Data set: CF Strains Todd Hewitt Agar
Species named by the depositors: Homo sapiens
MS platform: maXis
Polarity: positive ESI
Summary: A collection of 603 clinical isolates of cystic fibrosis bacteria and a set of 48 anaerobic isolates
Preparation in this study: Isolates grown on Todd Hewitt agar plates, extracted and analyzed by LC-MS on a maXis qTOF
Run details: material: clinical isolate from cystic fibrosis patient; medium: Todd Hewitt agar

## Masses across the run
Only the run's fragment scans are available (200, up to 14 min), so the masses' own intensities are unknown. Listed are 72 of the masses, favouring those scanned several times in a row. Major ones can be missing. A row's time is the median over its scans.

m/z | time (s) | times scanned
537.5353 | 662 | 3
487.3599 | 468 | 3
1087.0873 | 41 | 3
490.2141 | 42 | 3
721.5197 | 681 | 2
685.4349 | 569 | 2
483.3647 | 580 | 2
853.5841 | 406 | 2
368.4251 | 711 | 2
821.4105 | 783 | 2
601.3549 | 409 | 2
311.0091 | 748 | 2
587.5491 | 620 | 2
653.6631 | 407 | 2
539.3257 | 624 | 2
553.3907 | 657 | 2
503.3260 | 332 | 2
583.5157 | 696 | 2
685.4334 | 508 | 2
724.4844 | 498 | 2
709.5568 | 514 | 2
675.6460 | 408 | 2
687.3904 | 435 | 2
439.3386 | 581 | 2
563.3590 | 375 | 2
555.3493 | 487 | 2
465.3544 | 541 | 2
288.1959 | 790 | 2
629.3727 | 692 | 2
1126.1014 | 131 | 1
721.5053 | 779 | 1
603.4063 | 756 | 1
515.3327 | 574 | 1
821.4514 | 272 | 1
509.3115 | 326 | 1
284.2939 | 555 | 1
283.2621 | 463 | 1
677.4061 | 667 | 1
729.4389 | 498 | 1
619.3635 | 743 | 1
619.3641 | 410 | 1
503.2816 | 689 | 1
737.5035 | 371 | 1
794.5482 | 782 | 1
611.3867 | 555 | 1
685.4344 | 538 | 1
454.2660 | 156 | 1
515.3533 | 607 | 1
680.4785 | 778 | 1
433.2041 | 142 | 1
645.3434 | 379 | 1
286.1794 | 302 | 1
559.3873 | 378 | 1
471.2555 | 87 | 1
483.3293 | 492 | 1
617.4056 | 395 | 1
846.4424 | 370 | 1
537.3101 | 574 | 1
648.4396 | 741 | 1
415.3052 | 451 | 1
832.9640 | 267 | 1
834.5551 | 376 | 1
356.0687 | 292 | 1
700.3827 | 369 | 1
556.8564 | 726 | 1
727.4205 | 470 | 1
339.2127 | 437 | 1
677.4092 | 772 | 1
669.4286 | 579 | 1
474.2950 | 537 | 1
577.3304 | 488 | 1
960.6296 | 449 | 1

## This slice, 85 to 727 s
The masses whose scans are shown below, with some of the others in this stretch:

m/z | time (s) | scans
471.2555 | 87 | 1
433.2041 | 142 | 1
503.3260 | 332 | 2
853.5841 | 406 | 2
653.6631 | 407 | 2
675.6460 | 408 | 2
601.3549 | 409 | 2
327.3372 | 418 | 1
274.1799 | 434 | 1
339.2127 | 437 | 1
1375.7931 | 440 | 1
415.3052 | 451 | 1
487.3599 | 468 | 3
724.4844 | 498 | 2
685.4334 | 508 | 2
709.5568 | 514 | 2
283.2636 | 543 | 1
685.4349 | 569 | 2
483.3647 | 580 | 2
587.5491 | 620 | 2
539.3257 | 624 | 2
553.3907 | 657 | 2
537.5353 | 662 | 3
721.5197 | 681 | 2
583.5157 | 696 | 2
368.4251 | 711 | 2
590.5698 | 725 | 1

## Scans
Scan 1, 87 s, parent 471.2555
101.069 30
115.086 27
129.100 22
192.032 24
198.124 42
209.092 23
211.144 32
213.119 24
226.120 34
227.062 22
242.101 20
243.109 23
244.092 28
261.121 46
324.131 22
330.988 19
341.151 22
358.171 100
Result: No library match. Formula: undetermined. Fragments with one fitting formula: 115.086 C5H11N2O+, 101.069 C4H9N2O+.

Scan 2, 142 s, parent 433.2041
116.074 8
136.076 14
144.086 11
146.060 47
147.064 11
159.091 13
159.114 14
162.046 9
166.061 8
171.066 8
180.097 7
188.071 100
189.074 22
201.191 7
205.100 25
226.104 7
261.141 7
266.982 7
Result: Tentative composition C21H29N4O6+. A better scan would help confirm this. (p = 0.68).
Peak assignments:
136.076 = C8H10NO+
146.060 = C9H8NO+
159.091 = C10H11N2+
166.061 = C7H8N3O2+
180.097 = C5H14N3O4+
188.071 = C11H10NO2+
205.100 = C16H13+
226.104 = C6H16N3O6+

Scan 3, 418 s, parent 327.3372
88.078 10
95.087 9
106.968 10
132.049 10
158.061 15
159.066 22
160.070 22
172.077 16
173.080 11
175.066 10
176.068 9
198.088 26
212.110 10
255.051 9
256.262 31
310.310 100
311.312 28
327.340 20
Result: Likely formula C20H42N2O ([M+H]+, ion C20H43N2O+).

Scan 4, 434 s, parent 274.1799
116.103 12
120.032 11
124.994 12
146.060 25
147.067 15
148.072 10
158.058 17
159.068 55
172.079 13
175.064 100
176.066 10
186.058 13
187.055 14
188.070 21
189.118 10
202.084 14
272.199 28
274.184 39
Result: Likely formula C17H23NO2 ([M+H]+, ion C17H24NO2+).

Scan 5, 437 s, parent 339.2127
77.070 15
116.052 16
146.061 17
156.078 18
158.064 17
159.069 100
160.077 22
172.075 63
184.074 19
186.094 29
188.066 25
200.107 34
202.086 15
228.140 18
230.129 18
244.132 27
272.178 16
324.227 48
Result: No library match. Formula: undetermined. Fragments with one fitting formula: 77.070 C2H9N2O+.

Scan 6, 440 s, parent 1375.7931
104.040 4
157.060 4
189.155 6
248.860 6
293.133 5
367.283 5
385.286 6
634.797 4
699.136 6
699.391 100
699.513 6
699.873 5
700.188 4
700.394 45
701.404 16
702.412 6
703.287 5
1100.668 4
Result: The ion is C68H120NaO26+. This ion alone may not settle the call. Much of the strong signal is not assigned to this ion.

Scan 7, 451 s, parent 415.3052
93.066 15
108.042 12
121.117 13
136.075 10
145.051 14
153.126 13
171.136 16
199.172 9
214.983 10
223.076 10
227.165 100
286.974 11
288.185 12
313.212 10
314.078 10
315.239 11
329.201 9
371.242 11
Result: Tentative composition C23H43O6+. A better scan would help confirm this. (p = 0.84).
Peak assignments:
153.126 = C10H17O+
227.165 = C13H23O3+
371.242 = C20H35O6+ (C3H8 lost)

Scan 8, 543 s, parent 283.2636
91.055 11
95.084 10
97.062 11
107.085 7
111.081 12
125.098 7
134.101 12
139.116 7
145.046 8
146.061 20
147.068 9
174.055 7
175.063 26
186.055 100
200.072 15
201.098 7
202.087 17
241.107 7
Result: Tentative composition C18H35O2+. Much of the strong signal is not assigned to this ion.

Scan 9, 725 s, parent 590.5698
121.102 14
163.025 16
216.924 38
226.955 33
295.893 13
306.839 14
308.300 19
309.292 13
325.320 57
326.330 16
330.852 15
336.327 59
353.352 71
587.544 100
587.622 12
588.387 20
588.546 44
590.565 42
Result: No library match. Formula: undetermined. Fragments with one fitting formula: 121.102 C9H13+.

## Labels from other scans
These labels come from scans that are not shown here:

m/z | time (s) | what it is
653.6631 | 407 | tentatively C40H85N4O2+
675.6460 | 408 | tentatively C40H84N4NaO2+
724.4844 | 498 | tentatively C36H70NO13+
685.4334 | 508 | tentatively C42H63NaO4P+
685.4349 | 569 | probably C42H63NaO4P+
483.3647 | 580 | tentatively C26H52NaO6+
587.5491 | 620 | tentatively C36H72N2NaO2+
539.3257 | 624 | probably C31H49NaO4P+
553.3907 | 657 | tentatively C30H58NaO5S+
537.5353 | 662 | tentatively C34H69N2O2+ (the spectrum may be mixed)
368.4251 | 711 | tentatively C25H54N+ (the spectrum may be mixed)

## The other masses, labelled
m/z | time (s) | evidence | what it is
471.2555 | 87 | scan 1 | no label
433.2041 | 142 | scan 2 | tentatively C21H29N4O6+
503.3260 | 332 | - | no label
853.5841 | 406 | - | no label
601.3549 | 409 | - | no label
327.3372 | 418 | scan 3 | probably C20H42N2O [M+H]+
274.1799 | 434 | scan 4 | probably C17H23NO2 [M+H]+
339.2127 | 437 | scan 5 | no label
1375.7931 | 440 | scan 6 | probably C68H120NaO26+ (the spectrum may be mixed)
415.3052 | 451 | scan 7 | tentatively C23H43O6+
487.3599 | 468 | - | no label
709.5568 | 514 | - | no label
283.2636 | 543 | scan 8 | tentatively C18H35O2+ (the spectrum may be mixed)
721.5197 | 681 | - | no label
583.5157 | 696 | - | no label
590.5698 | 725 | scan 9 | no label